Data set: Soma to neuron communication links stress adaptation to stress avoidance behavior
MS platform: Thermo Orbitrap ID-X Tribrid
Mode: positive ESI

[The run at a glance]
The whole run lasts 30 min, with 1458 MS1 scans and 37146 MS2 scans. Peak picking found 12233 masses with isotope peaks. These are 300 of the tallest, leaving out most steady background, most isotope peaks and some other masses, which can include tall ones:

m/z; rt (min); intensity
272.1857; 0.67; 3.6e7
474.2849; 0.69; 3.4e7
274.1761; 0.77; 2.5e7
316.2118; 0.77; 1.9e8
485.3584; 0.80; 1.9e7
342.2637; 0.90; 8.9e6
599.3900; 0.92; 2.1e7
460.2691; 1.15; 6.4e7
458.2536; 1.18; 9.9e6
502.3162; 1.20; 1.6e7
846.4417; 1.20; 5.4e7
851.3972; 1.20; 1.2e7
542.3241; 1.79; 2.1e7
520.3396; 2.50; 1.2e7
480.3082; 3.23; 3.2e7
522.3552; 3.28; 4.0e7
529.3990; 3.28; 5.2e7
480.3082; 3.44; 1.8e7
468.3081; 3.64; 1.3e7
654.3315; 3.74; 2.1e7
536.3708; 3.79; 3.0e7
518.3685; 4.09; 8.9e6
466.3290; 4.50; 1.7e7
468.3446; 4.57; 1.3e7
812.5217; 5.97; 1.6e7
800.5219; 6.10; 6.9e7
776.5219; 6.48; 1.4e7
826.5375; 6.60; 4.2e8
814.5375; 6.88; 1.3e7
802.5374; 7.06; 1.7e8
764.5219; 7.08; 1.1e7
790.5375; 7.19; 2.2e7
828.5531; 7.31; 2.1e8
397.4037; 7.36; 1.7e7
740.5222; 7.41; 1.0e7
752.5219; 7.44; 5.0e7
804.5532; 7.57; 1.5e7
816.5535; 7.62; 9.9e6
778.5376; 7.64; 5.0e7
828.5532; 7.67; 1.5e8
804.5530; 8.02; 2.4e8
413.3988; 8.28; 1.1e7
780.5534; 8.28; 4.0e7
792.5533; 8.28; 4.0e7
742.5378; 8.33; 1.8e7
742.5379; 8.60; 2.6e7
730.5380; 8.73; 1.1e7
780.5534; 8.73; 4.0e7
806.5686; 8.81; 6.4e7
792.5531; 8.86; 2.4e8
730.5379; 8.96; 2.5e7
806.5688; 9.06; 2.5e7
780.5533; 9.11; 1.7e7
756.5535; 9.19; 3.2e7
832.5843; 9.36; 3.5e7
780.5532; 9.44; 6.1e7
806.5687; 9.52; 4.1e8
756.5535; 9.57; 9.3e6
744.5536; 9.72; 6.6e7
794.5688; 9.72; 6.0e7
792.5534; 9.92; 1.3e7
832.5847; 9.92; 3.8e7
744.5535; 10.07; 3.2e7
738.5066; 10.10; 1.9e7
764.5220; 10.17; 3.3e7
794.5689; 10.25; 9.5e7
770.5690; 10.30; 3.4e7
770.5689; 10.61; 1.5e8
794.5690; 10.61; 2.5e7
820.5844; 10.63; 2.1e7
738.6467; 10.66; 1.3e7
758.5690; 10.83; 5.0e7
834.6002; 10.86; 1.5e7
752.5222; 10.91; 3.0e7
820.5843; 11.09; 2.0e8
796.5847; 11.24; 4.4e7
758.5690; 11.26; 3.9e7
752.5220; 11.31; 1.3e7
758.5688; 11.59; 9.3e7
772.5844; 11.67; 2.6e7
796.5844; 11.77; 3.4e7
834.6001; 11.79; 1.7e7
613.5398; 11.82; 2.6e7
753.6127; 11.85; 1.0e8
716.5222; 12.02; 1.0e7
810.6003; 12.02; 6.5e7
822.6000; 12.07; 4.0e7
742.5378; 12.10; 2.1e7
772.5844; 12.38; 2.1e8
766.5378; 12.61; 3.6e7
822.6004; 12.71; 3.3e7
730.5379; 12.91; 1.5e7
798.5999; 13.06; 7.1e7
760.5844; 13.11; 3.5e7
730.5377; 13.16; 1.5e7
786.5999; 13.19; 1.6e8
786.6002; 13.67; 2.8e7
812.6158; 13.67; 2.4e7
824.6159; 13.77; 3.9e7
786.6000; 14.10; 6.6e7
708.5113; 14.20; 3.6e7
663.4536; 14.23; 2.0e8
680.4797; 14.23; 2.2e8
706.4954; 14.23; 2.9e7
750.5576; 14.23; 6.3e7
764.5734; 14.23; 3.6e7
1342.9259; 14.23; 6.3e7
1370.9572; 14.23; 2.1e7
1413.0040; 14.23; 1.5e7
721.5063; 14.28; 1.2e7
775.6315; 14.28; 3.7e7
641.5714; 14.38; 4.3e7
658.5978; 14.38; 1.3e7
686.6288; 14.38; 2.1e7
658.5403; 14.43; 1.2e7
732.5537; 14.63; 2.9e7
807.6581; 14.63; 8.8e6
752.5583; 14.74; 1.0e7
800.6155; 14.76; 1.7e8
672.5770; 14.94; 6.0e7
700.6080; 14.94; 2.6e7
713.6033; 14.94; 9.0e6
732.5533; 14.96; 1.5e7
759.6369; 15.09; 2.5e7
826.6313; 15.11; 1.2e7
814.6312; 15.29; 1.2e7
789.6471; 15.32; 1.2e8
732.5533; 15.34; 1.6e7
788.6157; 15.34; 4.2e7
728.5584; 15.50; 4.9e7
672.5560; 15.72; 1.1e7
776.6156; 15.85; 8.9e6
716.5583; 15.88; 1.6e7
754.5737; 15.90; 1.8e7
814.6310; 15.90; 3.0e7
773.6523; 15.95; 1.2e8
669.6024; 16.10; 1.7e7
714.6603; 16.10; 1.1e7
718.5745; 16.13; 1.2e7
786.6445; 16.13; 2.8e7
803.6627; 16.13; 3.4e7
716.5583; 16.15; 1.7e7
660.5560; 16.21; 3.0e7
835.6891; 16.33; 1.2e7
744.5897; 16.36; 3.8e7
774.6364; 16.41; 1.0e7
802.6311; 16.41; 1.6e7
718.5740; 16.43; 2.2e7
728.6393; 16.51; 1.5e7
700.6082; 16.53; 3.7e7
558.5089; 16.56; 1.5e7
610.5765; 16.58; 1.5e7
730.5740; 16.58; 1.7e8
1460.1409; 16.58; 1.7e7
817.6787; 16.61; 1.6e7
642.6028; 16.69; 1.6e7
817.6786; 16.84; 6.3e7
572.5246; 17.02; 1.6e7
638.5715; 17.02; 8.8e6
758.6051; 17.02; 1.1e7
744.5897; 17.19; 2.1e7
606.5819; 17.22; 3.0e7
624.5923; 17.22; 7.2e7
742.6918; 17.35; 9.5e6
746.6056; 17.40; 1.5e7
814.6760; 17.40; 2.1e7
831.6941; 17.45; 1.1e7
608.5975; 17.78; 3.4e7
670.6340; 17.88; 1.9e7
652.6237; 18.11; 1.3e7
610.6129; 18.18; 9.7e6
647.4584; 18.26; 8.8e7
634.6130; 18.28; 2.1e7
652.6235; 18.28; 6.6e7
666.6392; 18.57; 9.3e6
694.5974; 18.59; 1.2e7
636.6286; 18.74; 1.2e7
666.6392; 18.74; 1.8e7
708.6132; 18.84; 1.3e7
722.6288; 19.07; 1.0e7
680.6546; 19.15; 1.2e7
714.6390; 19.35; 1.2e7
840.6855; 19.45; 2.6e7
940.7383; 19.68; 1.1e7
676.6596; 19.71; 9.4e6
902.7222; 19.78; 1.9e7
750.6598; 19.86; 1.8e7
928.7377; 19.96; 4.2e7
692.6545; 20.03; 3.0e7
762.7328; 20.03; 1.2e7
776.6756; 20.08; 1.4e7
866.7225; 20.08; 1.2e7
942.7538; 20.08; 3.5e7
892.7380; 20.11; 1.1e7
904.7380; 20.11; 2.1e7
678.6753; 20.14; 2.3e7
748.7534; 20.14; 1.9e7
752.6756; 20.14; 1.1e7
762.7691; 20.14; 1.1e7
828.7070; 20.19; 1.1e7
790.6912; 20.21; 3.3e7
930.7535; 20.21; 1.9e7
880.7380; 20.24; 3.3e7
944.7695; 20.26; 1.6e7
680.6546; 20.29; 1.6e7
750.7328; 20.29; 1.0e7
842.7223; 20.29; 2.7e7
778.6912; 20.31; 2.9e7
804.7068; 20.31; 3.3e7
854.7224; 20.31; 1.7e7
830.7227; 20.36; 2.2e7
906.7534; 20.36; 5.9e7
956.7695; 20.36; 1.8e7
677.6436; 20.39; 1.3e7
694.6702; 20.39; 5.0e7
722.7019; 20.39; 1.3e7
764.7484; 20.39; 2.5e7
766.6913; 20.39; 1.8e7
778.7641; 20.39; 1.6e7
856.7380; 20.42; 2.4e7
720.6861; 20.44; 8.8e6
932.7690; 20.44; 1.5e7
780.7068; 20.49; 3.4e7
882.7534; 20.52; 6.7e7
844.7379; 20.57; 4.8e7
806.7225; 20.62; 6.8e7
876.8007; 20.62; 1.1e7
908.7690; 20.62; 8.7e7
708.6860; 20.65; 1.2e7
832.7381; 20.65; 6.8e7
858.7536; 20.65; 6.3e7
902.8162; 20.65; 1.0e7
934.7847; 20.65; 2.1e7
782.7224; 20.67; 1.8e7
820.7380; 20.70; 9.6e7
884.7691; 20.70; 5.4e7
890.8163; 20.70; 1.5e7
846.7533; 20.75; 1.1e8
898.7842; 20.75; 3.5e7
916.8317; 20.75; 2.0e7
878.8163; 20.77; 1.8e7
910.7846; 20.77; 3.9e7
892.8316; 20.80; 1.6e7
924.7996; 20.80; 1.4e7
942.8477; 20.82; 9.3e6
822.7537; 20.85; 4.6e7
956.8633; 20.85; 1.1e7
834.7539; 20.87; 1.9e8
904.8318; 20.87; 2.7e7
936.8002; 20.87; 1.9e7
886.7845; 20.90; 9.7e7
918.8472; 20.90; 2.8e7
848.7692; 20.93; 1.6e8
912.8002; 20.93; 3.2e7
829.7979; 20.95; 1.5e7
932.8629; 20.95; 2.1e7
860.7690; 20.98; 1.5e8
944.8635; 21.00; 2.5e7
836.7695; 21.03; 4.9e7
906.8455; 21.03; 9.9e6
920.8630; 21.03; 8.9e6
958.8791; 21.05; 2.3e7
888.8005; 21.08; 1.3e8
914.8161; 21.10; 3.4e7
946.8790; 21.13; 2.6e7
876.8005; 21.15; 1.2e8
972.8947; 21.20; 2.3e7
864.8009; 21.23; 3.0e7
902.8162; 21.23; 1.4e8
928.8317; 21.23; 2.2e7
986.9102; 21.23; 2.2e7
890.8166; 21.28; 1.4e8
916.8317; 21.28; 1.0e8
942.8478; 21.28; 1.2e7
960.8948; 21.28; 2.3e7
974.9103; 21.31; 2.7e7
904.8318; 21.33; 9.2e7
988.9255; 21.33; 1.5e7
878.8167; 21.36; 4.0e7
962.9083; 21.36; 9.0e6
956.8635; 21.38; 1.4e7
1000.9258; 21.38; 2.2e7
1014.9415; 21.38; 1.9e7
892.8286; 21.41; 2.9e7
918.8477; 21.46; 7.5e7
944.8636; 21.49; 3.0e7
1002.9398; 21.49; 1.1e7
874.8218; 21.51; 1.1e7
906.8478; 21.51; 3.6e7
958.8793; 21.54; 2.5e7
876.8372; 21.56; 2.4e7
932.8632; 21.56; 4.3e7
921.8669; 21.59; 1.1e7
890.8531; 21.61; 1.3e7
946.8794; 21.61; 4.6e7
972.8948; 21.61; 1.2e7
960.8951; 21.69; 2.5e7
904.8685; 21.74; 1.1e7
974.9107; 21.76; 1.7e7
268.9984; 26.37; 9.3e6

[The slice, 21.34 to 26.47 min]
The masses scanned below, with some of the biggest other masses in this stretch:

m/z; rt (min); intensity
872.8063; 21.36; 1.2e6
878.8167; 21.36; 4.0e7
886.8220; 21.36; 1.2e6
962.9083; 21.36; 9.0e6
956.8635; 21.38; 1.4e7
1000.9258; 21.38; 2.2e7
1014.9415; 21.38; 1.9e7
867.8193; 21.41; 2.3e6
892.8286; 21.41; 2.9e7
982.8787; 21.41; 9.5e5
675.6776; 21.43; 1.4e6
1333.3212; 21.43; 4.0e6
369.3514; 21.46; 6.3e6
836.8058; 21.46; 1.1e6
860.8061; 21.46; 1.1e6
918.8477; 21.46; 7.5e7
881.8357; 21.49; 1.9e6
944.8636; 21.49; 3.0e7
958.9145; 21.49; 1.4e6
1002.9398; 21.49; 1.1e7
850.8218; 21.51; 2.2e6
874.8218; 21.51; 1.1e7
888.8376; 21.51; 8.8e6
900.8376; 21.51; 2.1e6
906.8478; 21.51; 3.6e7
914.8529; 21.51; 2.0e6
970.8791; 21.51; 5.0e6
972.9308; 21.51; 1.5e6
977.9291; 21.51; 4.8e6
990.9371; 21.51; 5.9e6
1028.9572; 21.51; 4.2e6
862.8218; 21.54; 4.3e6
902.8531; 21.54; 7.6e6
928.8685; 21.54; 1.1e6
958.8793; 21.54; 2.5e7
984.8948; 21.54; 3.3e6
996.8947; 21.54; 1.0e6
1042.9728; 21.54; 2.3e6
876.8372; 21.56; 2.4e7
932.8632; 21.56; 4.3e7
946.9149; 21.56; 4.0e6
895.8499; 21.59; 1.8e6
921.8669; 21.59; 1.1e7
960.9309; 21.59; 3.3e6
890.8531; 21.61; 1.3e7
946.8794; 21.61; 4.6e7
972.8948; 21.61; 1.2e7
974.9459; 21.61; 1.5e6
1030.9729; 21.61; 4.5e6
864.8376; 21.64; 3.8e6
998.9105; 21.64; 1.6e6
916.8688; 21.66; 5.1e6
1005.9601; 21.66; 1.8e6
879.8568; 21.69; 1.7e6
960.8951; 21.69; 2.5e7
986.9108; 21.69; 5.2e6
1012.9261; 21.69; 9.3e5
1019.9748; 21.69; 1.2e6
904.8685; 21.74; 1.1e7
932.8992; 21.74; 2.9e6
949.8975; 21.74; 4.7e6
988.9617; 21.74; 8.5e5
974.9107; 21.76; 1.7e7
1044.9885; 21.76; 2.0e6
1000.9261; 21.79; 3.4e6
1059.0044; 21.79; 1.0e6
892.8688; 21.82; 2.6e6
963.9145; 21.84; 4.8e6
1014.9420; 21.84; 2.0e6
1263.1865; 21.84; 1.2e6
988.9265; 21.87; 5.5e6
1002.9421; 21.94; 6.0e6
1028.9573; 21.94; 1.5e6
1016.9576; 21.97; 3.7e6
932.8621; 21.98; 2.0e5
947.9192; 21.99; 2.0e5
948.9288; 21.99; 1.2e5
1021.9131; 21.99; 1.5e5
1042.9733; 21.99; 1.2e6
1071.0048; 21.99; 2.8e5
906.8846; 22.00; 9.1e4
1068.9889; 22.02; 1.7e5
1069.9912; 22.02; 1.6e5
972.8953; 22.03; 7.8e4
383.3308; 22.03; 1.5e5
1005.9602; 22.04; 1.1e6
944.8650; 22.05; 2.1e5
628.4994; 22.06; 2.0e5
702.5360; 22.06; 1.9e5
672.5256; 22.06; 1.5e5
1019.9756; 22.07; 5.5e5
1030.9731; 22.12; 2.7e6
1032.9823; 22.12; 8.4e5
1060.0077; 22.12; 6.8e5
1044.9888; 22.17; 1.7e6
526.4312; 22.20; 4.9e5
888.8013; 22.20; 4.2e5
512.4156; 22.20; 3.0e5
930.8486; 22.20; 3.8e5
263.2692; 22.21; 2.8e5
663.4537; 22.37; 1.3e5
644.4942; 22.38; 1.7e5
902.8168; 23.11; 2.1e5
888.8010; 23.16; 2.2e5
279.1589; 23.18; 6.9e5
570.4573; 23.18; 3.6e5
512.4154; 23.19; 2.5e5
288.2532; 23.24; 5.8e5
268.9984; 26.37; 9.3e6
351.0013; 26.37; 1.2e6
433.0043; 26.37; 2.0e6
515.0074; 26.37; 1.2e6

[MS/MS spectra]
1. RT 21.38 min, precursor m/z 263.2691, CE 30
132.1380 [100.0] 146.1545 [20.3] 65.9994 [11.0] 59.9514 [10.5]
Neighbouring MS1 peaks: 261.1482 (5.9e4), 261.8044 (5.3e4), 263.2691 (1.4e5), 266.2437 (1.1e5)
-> Best ion formula, uncertain: C14H35N2O2+. This scan alone may not settle the call. (p = 0.79).
Peak formulas, by exact mass:
  146.1545 C8H20NO+
  132.1380 C7H18NO+

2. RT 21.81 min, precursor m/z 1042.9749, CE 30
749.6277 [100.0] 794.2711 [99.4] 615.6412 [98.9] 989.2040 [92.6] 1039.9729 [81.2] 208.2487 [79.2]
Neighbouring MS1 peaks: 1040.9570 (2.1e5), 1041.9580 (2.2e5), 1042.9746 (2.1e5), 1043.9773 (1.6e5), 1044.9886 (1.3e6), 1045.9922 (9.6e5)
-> Best ion formula, uncertain: C67H128NO6+. This scan alone may not settle the call. Some main peaks are unassigned, so the spectrum may be mixed.

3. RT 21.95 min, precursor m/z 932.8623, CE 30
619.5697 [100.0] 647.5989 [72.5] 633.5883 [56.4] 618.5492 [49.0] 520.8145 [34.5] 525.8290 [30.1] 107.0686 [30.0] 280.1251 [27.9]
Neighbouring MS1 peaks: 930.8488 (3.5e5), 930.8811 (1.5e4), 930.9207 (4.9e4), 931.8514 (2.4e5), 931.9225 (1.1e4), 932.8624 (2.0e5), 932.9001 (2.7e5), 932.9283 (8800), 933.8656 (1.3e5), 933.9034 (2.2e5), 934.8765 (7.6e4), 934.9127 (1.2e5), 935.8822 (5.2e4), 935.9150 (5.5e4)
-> Composition C59H114NO6+; not identified further. This scan alone may not settle the call. The spectrum may be mixed.

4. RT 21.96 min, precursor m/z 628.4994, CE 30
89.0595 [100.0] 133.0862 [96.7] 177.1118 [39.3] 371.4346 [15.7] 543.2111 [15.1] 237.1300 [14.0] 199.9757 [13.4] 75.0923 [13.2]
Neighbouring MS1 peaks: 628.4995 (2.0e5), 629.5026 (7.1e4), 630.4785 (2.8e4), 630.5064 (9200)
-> Tentatively CCCCCCCCCCCCCCOCCOCCOCCOCCOCCOCCOCCOCCOCCO or a related isomer (C32H66O10, [M+NH4]+). (p = 0.63). Class: Organooxygen compounds.
Peak formulas, by exact mass:
  177.1118 C8H17O4+
  133.0862 C6H13O3+
  89.0595 C4H9O2+

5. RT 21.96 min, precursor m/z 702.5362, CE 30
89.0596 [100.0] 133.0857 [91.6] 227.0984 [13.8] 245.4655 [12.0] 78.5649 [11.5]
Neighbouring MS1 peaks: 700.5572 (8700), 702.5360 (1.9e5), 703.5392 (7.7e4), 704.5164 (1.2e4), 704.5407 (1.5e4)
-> C35H76NO12+; most likely C35H72O12 as [M+NH4]+. No structure assigned. (p = 0.72).
Peak formulas, by exact mass:
  133.0857 C6H13O3+
  89.0596 C4H9O2+

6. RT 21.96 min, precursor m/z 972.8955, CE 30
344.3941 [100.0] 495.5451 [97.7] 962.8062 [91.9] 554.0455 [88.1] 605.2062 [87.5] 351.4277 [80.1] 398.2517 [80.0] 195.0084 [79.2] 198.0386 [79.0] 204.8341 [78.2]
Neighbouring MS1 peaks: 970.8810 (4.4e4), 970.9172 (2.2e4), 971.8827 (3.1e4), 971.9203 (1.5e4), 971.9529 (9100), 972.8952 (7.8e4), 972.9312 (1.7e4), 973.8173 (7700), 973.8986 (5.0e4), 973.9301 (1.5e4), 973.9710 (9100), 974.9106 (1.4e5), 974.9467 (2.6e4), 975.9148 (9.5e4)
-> Best ion formula, uncertain: C62H118NO6+. Some main peaks are unassigned, so the spectrum may be mixed.

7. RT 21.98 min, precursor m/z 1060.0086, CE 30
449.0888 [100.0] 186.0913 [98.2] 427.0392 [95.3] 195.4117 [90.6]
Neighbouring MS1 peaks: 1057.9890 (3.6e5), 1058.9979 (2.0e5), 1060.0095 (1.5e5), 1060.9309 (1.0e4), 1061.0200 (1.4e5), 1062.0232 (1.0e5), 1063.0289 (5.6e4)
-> Best ion formula, uncertain: C68H132NO6+. The selected precursor is its M+1 isotope peak.

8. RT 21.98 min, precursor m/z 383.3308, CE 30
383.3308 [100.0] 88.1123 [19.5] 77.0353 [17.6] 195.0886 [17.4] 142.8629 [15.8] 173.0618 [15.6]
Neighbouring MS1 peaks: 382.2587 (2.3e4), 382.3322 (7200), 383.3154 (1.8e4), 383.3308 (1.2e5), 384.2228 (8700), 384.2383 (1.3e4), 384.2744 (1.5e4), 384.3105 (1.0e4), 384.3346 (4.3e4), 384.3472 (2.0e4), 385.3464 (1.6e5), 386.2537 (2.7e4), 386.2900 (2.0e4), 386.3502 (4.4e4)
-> Best ion formula, uncertain: C27H43O+. This scan alone may not settle the call.

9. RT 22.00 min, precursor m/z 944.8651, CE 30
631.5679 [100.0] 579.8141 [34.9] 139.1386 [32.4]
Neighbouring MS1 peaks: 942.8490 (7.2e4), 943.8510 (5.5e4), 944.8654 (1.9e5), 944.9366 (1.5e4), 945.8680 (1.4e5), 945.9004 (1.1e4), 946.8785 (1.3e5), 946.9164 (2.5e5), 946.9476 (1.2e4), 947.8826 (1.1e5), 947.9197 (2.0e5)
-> Composition C60H114NO6+; not identified further. This scan alone may not settle the call.

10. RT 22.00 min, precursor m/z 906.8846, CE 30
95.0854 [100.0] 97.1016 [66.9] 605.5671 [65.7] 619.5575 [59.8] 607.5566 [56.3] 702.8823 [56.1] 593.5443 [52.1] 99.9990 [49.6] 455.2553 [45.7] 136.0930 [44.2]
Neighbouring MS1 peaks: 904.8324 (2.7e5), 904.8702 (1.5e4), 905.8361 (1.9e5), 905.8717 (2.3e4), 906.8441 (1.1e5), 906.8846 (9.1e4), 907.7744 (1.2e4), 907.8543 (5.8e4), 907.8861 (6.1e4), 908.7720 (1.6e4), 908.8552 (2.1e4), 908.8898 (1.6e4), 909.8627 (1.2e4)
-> Best ion formula, uncertain: C58H116NO5+. This scan alone may not settle the call. Some main peaks are unassigned, so the spectrum may be mixed. The spectrum may be mixed.

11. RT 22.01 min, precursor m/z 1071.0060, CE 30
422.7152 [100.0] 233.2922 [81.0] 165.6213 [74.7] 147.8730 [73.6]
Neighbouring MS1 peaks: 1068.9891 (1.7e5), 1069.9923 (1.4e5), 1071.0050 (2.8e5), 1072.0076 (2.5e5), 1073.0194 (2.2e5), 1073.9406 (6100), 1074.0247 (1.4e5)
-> Best ion formula, uncertain: C69H132NO6+. This scan alone may not settle the call. Some main peaks are unassigned, so the spectrum may be mixed.

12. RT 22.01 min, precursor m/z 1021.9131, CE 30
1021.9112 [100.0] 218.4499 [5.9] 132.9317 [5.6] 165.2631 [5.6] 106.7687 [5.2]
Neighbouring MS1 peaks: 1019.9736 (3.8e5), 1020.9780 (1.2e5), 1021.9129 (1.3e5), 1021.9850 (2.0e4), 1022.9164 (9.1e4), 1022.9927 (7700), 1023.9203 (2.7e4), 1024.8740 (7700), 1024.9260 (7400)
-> Composition C65H122NaO6+; not identified further. Another ion of the same compound would help confirm this.

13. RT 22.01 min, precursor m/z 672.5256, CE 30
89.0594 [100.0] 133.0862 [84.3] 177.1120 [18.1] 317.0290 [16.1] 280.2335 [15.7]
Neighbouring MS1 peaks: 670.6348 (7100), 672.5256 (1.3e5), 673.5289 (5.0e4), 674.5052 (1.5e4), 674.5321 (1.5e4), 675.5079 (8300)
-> C34H74NO11+; most likely C34H70O11 as [M+NH4]+. No structure assigned. (p = 0.72).
Candidates for C34H70O11 [M+NH4]+, with the chance of each:
  CCCCCCCCCCCCCCOCCOCCOCCOCCOCCOCCOCCOCCOCCOCCO 0.18
  CCCCCCCCOCCOCCOCCOCCOCCOCCOCCOCCOCCOCCOCCCCCC 0.05
  CCCCCCCOCCOCCOCCOCCOCCOCCOCCOCCOCCOCCOCCCCCCC 0.04
  not listed 0.73
Peak formulas, by exact mass:
  177.1120 C8H17O4+
  133.0862 C6H13O3+
  89.0594 C4H9O2+

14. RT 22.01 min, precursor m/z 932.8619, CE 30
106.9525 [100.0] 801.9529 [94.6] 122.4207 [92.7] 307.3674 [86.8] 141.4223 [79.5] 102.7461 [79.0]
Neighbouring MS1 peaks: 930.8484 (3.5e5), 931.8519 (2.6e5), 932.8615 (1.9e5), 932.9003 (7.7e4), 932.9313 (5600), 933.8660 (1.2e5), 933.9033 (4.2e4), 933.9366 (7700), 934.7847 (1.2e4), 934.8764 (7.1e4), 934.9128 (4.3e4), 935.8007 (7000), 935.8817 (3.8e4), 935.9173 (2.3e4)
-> Best ion formula, uncertain: C59H114NO6+. This scan alone may not settle the call. Some main peaks are unassigned, so the spectrum may be mixed.

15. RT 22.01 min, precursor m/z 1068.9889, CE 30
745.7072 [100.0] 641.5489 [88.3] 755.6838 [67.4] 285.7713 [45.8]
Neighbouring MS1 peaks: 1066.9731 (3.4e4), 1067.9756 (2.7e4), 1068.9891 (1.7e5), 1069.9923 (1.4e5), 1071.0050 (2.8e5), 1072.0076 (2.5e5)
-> Best ion formula, uncertain: C69H130NO6+.
Peak formulas, by exact mass:
  745.7072 C49H93O4+
  641.5489 C42H73O4+

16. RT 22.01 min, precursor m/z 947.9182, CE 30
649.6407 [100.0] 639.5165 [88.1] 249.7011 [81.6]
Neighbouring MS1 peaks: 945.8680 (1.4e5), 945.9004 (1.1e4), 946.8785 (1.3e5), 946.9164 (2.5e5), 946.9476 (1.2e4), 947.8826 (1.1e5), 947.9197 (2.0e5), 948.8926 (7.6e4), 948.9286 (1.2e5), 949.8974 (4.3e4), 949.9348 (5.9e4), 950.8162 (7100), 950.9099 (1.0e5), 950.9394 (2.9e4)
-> Best ion formula, uncertain: C61H120NO5+. The selected precursor is its M+1 isotope peak.

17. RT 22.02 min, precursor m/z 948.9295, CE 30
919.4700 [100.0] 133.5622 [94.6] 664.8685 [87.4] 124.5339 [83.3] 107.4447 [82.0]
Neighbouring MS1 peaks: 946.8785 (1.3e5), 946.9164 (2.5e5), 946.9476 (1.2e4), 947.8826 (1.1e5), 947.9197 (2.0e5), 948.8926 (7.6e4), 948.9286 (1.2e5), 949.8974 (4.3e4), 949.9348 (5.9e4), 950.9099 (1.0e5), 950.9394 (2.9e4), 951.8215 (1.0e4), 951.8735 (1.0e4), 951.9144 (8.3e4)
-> Best ion formula, uncertain: C61H122NO5+. This scan alone may not settle the call. Some main peaks are unassigned, so the spectrum may be mixed.

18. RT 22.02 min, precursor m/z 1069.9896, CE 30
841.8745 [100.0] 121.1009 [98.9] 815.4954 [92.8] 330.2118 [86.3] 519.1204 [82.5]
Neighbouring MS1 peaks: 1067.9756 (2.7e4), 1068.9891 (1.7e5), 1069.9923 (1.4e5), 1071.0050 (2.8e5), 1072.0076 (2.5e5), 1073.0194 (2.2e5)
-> Composition C69H130NO6+; not identified further. The selected precursor is its M+1 isotope peak.

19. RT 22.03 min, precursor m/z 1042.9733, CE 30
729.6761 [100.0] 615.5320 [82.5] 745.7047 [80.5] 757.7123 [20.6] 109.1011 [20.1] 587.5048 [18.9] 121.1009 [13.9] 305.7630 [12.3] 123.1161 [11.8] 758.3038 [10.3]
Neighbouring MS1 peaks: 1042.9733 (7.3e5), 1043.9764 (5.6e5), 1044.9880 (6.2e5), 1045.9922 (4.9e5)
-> Composition C67H128NO6+; not identified further. (p = 0.98). Class: Glycerolipids.
Peak formulas, by exact mass:
  745.7047 C49H93O4+
  729.6761 C48H89O4+
  615.5320 C40H71O4+
  123.1161 C9H15+
  121.1009 C9H13+
  109.1011 C8H13+

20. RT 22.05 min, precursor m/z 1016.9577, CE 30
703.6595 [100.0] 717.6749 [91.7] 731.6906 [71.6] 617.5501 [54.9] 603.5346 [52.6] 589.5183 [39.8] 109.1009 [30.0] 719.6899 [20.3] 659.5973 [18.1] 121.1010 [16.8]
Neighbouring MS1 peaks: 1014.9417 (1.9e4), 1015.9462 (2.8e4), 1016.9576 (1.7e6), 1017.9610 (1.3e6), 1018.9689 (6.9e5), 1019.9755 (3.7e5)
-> triacylglycerol; TG 62:2; C65H122O6; [M+NH4]+.
Peak formulas, by exact mass:
  731.6906 C48H91O4+
  719.6899 C47H91O4+
  717.6749 C47H89O4+
  703.6595 C46H87O4+
  659.5973 C43H79O4+
  617.5501 C40H73O4+
  603.5346 C39H71O4+
  589.5183 C38H69O4+
  121.1010 C9H13+
  109.1009 C8H13+

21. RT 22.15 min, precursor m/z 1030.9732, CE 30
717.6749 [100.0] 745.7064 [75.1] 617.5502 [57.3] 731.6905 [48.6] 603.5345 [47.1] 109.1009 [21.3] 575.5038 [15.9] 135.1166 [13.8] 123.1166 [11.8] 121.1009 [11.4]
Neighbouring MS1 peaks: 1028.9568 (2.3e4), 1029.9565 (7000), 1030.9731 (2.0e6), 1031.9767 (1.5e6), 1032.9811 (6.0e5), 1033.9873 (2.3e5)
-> C66H128NO6+; most likely C66H124O6 as [M+NH4]+. No structure assigned. (p = 0.98). Class: Glycerolipids.
Peak formulas, by exact mass:
  745.7064 C49H93O4+
  731.6905 C48H91O4+
  717.6749 C47H89O4+
  617.5502 C40H73O4+
  603.5345 C39H71O4+
  575.5038 C37H67O4+
  135.1166 C10H15+
  123.1166 C9H15+
  121.1009 C9H13+
  109.1009 C8H13+

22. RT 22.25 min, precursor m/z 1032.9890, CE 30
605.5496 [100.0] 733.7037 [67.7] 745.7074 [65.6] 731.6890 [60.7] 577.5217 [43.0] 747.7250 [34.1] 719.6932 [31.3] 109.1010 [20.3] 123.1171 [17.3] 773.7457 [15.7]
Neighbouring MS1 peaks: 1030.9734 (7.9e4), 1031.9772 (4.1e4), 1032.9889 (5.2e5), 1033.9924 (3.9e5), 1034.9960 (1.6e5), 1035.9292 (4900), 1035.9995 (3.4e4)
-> C66H130NO6+; most likely C66H126O6 as [M+NH4]+. No structure assigned. (p = 0.98). Class: Glycerolipids.
Peak formulas, by exact mass:
  745.7074 C49H93O4+
  733.7037 C48H93O4+
  731.6890 C48H91O4+
  605.5496 C39H73O4+
  123.1171 C9H15+
  109.1010 C8H13+

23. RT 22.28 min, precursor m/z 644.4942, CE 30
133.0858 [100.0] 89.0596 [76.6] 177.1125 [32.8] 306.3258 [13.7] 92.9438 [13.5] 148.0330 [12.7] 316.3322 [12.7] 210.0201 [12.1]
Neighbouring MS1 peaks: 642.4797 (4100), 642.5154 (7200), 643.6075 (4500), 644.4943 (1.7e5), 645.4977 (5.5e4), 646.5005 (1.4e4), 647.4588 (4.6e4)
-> C32H70NO11+; most likely C32H66O11 as [M+NH4]+. No structure assigned. (p = 0.95). Class: Organooxygen compounds.
Candidates for C32H66O11 [M+NH4]+, with the chance of each:
  CCCCCCCCCCCCOCCOCCOCCOCCOCCOCCOCCOCCOCCOCCO 0.45
  CCCCCCCCCCCCC(O)COCCOCCOCCOCCOCCOCCOCCOCCOCCO 0.03
  not listed 0.52
Peak formulas, by exact mass:
  177.1125 C8H17O4+
  133.0858 C6H13O3+
  89.0596 C4H9O2+

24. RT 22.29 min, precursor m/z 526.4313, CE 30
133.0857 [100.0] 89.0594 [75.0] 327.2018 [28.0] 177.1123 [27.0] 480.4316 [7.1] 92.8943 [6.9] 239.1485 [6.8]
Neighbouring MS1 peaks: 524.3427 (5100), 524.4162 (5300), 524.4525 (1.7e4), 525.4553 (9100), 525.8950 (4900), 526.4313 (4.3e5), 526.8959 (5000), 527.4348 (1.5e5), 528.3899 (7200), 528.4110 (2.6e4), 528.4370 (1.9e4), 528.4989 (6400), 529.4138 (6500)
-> C27H60NO8+; most likely C27H56O8 as [M+NH4]+. No structure assigned. (p = 0.98). Class: Organooxygen compounds.
Candidates for C27H56O8 [M+NH4]+, with the chance of each:
  CCCCCCCCCCCCCOCCOCCOCCOCCOCCOCCOCCO 0.19
  CCCCCCCCCCCC(C)OCCOCCOCCOCCOCCOCCOCCO (in silico) 0.10
  not listed 0.71
Peak formulas, by exact mass:
  239.1485 C10H23O6+

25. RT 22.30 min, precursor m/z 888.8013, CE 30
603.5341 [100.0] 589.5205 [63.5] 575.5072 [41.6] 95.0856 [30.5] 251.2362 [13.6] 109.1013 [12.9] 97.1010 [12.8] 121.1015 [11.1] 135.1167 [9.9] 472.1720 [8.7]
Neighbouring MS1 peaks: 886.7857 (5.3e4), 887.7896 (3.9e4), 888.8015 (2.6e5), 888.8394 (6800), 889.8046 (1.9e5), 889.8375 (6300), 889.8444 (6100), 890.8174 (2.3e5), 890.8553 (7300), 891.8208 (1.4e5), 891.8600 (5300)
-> triacylglycerol; TG 53:3; C56H102O6; [M+NH4]+. Sum composition; the individual chains are not resolved.
Peak formulas, by exact mass:
  603.5341 C39H71O4+
  251.2362 C17H31O+
  135.1167 C10H15+
  121.1015 C9H13+
  109.1013 C8H13+
  97.1010 C7H13+
  95.0856 C7H11+

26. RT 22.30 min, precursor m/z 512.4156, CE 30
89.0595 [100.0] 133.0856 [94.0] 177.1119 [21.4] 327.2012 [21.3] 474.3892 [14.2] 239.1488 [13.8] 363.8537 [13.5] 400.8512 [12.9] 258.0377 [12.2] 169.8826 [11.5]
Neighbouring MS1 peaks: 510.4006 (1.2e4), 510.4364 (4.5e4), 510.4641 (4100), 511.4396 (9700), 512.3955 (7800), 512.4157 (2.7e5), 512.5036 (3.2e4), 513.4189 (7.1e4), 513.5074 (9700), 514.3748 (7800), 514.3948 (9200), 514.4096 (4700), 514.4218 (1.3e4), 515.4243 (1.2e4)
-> C26H58NO8+; most likely C26H54O8 as [M+NH4]+. No structure assigned. (p = 0.93). Class: Organooxygen compounds.
Peak formulas, by exact mass:
  327.2012 C14H31O8+
  239.1488 C10H23O6+
  177.1119 C8H17O4+
  133.0856 C6H13O3+
  89.0595 C4H9O2+

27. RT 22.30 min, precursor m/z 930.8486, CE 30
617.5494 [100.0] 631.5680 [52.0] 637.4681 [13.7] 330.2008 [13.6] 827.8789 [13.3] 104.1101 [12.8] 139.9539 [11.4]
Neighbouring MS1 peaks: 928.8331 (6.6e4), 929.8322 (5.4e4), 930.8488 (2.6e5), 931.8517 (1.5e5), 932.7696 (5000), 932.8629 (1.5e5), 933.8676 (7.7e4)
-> Lipid: TG 56:3 (C59H108O6, [M+NH4]+).
Peak formulas, by exact mass:
  617.5494 C40H73O4+

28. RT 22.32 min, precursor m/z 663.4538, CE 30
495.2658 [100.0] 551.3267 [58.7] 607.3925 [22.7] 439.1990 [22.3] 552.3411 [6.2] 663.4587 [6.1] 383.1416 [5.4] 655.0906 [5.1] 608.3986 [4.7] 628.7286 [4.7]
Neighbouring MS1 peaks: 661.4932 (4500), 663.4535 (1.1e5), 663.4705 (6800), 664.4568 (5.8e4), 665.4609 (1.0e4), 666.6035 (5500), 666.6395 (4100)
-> Putatively Tris(2,4-di-tert-butylphenyl)phosphate (C42H63O4P, [M+H]+): c1c(C(C)(C)C)ccc(OP(=O)(Oc2ccc(C(C)(C)C)cc2C(C)(C)C)Oc2ccc(C(C)(C)C)cc2C(C)(C)C)c1C(C)(C)C. Belongs to Organic phosphoric acids and derivatives.
Peak formulas, by exact mass:
  663.4587 C42H64O4P+ precursor
  551.3267 C34H48O4P+
  495.2658 C30H40O4P+

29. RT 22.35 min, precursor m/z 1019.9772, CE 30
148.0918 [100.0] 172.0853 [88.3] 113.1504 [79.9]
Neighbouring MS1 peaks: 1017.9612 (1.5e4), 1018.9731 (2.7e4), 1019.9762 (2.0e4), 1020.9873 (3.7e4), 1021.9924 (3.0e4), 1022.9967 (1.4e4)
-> Best ion formula, uncertain: C65H128NO6+. The selected precursor is its M+1 isotope peak.

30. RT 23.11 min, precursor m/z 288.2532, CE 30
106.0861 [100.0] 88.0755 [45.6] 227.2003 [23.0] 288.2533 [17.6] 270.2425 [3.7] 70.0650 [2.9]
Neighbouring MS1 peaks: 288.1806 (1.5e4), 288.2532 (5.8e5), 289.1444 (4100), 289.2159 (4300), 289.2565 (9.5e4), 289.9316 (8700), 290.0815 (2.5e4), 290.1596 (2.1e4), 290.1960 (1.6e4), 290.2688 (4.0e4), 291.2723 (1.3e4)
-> Lauryl diethanolamide, C16H33NO3, [M+H]+, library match (level 2). SMILES CCCCCCCCCCCC(=O)N(CCO)CCO The spectrum does not place double bonds or branches. (Lipids and lipid-like molecules > Fatty Acyls).
Peak formulas, by exact mass:
  288.2533 C16H34NO3+ precursor
  270.2425 C16H32NO2+ loss of H2O
  227.2003 C14H27O2+ loss of C2H7NO
  106.0861 C4H12NO2+
  88.0755 C4H10NO+
  70.0650 C4H8N+

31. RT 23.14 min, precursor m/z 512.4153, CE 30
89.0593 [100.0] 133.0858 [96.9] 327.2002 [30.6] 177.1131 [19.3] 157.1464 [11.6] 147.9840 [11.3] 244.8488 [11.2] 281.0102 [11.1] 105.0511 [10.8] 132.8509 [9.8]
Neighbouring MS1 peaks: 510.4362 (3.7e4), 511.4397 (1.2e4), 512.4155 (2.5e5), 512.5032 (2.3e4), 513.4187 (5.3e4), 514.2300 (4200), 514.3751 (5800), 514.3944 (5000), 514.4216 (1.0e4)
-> C26H58NO8+; most likely C26H54O8 as [M+NH4]+. No structure assigned. (p = 0.94). Class: Organooxygen compounds.
Peak formulas, by exact mass:
  327.2002 C14H31O8+
  133.0858 C6H13O3+
  89.0593 C4H9O2+

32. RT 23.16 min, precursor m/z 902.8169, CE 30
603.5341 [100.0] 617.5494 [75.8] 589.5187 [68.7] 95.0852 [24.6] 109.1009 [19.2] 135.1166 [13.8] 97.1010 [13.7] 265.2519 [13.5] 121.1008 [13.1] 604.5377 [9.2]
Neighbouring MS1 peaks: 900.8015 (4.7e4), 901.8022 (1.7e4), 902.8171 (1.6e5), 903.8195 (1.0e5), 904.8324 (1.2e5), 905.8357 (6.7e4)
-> Lipid: TG 54:3 (C57H104O6, [M+NH4]+).
Peak formulas, by exact mass:
  617.5494 C40H73O4+
  603.5341 C39H71O4+
  589.5187 C38H69O4+
  265.2519 C18H33O+
  135.1166 C10H15+
  121.1008 C9H13+
  109.1009 C8H13+
  97.1010 C7H13+
  95.0852 C7H11+

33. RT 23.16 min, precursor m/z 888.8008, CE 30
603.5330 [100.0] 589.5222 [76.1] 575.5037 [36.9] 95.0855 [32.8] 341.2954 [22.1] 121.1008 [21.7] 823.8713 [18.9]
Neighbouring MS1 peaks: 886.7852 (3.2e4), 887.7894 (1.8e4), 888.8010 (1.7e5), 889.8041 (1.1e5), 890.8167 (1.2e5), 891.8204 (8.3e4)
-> Lipid: TG 53:3 (C56H102O6, [M+NH4]+).
Peak formulas, by exact mass:
  603.5330 C39H71O4+
  575.5037 C37H67O4+
  121.1008 C9H13+
  95.0855 C7H11+

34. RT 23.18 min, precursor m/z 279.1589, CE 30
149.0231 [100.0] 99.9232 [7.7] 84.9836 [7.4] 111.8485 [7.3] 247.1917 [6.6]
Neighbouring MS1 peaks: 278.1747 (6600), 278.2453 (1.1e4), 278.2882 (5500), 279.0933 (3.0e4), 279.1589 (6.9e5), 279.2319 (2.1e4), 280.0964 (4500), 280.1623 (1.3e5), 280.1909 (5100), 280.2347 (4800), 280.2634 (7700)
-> Composition C16H23O4+; not identified further. (p = 0.96). Class: Benzene and substituted derivatives.
Candidates for C16H22O4 [M+H]+, with the chance of each:
  Dibutyl phthalate, CCCCOC(=O)c1ccccc1C(=O)OCCCC 0.26
  Diisobutyl phthalate, CC(C)COC(=O)c1ccccc1C(=O)OCC(C)C 0.05
  Octyl hydrogen phthalate, CCCCCCCCOC(=O)c1ccccc1C(=O)O 0.04
  not listed 0.65
Peak formulas, by exact mass:
  149.0231 C8H5O3+

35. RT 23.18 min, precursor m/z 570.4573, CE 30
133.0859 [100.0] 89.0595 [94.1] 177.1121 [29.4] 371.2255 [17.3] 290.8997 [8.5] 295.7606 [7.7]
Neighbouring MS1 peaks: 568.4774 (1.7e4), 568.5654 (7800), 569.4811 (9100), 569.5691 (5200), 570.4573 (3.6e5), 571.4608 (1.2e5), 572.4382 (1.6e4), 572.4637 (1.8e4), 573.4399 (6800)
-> C29H64NO9+; most likely C29H60O9 as [M+NH4]+. No structure assigned. (p = 0.95). Class: Organooxygen compounds.
Candidates for C29H60O9 [M+NH4]+, with the chance of each:
  CCCCCCCCCCCC(C)OCCOCCOCCOCCOCCOCCOCCOCCO 0.26
  CCCCCCCCCCCCCOCCOCCOCCOCCOCCOCCOCCOCCO 0.14
  CCCCCCCCCCC(CC)OCCOCCOCCOCCOCCOCCOCCOCCO (in silico) 0.04
  CCCCCCC(CCCCCC)OCCOCCOCCOCCOCCOCCOCCOCCO (in silico) 0.03
  not listed 0.53
Peak formulas, by exact mass:
  177.1121 C8H17O4+
  133.0859 C6H13O3+
  89.0595 C4H9O2+

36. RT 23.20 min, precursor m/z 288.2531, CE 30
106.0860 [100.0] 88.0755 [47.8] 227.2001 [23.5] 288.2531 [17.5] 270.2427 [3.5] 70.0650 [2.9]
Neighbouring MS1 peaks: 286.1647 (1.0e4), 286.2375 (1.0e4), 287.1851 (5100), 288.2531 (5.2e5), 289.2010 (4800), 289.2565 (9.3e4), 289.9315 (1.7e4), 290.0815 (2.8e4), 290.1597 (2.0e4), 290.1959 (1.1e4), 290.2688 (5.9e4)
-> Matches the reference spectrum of Lauryl diethanolamide. Formula C16H33NO3, ion [M+H]+, structure C(CCCCCCCCCC)C(=O)N(CCO)CCO. Chain isomers are possible. Class: Fatty Acyls.
Peak formulas, by exact mass:
  288.2531 C16H34NO3+ precursor
  270.2427 C16H32NO2+ loss of H2O
  227.2001 C14H27O2+ loss of C2H7NO
  106.0860 C4H12NO2+
  88.0755 C4H10NO+
  70.0650 C4H8N+

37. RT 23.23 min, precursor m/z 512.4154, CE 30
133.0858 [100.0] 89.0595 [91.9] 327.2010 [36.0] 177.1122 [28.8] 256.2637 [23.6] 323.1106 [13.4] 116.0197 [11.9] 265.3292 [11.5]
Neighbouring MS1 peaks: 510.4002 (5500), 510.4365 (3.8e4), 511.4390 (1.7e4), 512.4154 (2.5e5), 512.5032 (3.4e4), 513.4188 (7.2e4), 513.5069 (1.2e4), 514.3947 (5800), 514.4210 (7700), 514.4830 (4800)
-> Composition C26H58NO8+; not identified further. (p = 0.99). Class: Organooxygen compounds.
Peak formulas, by exact mass:
  327.2010 C14H31O8+
  256.2637 C16H34NO+
  177.1122 C8H17O4+
  133.0858 C6H13O3+
  89.0595 C4H9O2+

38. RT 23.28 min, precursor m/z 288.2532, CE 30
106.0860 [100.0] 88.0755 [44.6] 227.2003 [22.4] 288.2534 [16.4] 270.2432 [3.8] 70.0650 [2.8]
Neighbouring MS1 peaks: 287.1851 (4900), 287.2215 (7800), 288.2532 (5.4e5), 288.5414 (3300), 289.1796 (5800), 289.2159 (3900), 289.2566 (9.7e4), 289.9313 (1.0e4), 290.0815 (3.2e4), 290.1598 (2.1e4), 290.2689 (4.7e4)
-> Putatively Lauryl diethanolamide (C16H33NO3, [M+H]+): CCCCCCCCCCCC(=O)N(CCO)CCO Branching and double-bond position are not determined by this spectrum. Class: Lipids and lipid-like molecules > Fatty Acyls.
Peak formulas, by exact mass:
  288.2534 C16H34NO3+ precursor
  270.2432 C16H32NO2+ loss of H2O
  227.2003 C14H27O2+ loss of C2H7NO
  106.0860 C4H12NO2+
  88.0755 C4H10NO+
  70.0650 C4H8N+

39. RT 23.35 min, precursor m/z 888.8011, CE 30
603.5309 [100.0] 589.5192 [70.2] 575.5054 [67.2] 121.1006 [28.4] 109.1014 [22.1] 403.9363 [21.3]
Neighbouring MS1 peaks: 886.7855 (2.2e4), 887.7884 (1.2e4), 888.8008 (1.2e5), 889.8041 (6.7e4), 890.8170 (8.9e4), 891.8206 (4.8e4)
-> triacylglycerol; TG 53:3; C56H102O6; [M+NH4]+.
Peak formulas, by exact mass:
  589.5192 C38H69O4+
  121.1006 C9H13+
  109.1014 C8H13+

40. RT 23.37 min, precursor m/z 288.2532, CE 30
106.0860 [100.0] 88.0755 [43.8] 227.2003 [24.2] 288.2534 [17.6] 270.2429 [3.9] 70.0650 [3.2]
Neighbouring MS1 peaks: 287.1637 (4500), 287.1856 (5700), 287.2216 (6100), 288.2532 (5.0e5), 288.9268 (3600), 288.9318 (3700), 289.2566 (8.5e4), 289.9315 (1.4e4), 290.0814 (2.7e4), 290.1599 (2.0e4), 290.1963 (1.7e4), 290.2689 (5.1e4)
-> Neutral formula C16H33NO3 ([M+H]+); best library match Lauryl diethanolamide, SMILES CCCCCCCCCCCC(=O)N(CCO)CCO. Branching and double-bond position are not determined by this spectrum. (Lipids and lipid-like molecules > Fatty Acyls).
Peak formulas, by exact mass:
  288.2534 C16H34NO3+ precursor
  270.2429 C16H32NO2+ loss of H2O
  227.2003 C14H27O2+ loss of C2H7NO
  106.0860 C4H12NO2+
  88.0755 C4H10NO+
  70.0650 C4H8N+

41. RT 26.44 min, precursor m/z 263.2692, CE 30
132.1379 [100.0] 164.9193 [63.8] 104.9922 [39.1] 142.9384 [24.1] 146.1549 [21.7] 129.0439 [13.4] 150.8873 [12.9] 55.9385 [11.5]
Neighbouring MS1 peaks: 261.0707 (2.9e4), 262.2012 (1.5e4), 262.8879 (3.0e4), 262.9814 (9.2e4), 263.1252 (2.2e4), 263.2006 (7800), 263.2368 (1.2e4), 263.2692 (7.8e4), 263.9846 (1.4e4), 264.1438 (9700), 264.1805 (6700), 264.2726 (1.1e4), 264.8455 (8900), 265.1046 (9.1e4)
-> Best ion formula, uncertain: C14H35N2O2+. This scan alone may not settle the call. Some main peaks are unassigned, so the spectrum may be mixed. The spectrum may be mixed.

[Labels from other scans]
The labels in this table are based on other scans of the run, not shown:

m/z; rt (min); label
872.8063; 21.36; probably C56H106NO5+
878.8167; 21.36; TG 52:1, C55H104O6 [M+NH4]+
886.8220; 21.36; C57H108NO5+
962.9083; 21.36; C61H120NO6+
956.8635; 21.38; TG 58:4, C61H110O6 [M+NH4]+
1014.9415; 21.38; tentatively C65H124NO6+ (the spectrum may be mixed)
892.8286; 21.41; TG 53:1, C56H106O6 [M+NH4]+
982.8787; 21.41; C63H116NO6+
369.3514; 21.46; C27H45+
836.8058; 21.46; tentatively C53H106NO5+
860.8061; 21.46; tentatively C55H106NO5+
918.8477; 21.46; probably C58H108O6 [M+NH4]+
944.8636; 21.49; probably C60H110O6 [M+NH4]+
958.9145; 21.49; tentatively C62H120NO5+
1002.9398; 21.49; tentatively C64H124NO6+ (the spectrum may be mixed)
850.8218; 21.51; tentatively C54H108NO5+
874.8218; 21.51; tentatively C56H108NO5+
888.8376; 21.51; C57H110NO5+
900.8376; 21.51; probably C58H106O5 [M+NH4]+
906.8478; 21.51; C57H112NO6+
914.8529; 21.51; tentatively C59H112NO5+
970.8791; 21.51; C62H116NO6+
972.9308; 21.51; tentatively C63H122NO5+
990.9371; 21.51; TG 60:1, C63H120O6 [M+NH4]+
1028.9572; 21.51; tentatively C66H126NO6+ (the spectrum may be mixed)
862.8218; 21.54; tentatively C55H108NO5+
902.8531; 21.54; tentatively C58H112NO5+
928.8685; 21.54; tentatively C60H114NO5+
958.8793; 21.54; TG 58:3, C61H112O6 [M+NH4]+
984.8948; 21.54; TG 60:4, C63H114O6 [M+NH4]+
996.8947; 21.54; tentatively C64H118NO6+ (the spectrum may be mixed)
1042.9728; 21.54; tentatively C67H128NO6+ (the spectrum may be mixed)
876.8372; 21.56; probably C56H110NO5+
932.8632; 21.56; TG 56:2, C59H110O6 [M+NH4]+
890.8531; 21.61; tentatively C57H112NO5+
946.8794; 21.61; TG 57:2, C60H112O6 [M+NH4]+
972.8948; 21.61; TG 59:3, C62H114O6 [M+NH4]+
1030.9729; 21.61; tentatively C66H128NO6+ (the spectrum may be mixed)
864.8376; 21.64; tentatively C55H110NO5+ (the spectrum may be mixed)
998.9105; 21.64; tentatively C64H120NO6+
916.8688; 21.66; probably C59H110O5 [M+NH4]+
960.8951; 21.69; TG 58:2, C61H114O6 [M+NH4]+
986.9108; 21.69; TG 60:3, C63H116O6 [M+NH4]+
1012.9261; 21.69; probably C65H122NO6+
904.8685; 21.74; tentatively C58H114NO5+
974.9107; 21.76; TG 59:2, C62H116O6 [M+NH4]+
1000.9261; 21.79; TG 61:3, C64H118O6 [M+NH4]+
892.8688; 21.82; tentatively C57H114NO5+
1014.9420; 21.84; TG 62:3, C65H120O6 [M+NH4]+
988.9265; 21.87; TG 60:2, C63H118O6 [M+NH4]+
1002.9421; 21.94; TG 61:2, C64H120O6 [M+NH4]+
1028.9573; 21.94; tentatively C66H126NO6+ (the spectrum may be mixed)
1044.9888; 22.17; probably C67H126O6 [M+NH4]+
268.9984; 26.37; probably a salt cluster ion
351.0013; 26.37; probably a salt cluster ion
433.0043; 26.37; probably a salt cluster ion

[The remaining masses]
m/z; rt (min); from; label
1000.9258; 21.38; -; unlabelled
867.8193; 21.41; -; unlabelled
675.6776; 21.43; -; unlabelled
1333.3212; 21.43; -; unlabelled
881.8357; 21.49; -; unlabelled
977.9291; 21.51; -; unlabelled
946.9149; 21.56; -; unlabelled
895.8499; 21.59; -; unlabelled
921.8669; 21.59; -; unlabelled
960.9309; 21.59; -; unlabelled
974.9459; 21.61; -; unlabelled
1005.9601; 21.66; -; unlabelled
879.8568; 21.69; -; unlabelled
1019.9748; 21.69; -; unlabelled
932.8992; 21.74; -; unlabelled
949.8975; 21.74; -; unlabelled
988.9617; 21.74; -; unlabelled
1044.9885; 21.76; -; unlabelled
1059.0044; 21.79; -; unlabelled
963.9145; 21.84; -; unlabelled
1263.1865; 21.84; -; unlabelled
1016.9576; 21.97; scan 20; TG 62:2, C65H122O6 [M+NH4]+
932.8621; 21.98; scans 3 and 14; probably C59H114NO6+ (the spectrum may be mixed)
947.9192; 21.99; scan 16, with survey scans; probably an isotope peak of 946.9161
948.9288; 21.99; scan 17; tentatively C61H122NO5+ (the spectrum may be mixed)
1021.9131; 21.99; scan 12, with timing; probably [M+Na]+ of the molecule that gives 1016.9576 (TG 62:2)
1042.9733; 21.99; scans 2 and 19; tentatively C67H128NO6+ (the spectrum may be mixed)
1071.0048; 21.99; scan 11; tentatively C69H132NO6+ (the spectrum may be mixed)
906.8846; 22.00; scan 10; tentatively C58H116NO5+ (the spectrum may be mixed)
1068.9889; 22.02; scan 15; tentatively C69H130NO6+
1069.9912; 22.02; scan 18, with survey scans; probably an isotope peak of 1068.9889
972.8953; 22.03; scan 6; tentatively C62H118NO6+ (the spectrum may be mixed)
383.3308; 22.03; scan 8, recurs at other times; tentatively C27H43O+ (perhaps background, or a peak's tail)
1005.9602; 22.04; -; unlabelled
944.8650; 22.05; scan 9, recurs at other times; probably C60H114NO6+ (perhaps background, or a peak's tail)
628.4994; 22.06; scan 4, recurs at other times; tentatively CCCCCCCCCCCCCCOCCOCCOCCOCCOCCOCCOCCOCCOCCO or an isomer, C32H66O10 [M+NH4]+, usually a lab contaminant (perhaps background, or a peak's tail)
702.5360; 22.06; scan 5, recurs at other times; probably C35H72O12 [M+NH4]+ (perhaps background, or a peak's tail)
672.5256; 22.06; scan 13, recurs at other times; probably C34H70O11 [M+NH4]+ (perhaps background, or a peak's tail)
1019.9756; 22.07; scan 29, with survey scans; probably an isotope peak of 1016.9576
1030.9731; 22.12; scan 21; probably C66H124O6 [M+NH4]+
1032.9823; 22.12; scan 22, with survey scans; probably an isotope peak of 1030.9731, and not the ion that its scan alone suggests
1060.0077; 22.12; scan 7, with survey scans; probably an isotope peak of 1059.0046
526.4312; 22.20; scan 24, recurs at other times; probably C27H56O8 [M+NH4]+ (perhaps background, or a peak's tail)
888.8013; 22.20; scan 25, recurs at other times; TG 53:3, C56H102O6 [M+NH4]+ (perhaps background, or a peak's tail)
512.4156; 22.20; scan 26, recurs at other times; probably C26H54O8 [M+NH4]+ (perhaps background, or a peak's tail)
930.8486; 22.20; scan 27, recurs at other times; TG 56:3, C59H108O6 [M+NH4]+ (perhaps background, or a peak's tail)
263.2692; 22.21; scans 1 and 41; tentatively C14H35N2O2+
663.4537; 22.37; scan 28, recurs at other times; putatively Tris(2,4-di-tert-butylphenyl)phosphate, C42H63O4P [M+H]+, usually a lab contaminant (perhaps background, or a peak's tail)
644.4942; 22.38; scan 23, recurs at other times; probably C32H66O11 [M+NH4]+ (perhaps background, or a peak's tail)
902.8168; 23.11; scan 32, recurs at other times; TG 54:3, C57H104O6 [M+NH4]+ (perhaps background, or a peak's tail)
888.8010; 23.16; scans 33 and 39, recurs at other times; TG 53:3, C56H102O6 [M+NH4]+ (perhaps background, or a peak's tail)
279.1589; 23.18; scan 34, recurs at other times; C16H23O4+ (perhaps background, or a peak's tail)
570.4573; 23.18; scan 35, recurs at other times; probably C29H60O9 [M+NH4]+ (perhaps background, or a peak's tail)
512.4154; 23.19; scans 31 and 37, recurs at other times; probably C26H54O8 [M+NH4]+ (perhaps background, or a peak's tail)
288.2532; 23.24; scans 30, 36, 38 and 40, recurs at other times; putatively Lauryl diethanolamide or an isomer, C16H33NO3 [M+H]+, usually a lab contaminant (perhaps background, or a peak's tail)
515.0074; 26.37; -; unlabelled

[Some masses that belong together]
- At 21.97 min, 2 masses probably come from one molecule, TG 62:2 (C65H122O6): 1016.9576 [M+NH4]+ and 1021.9131 [M+Na]+.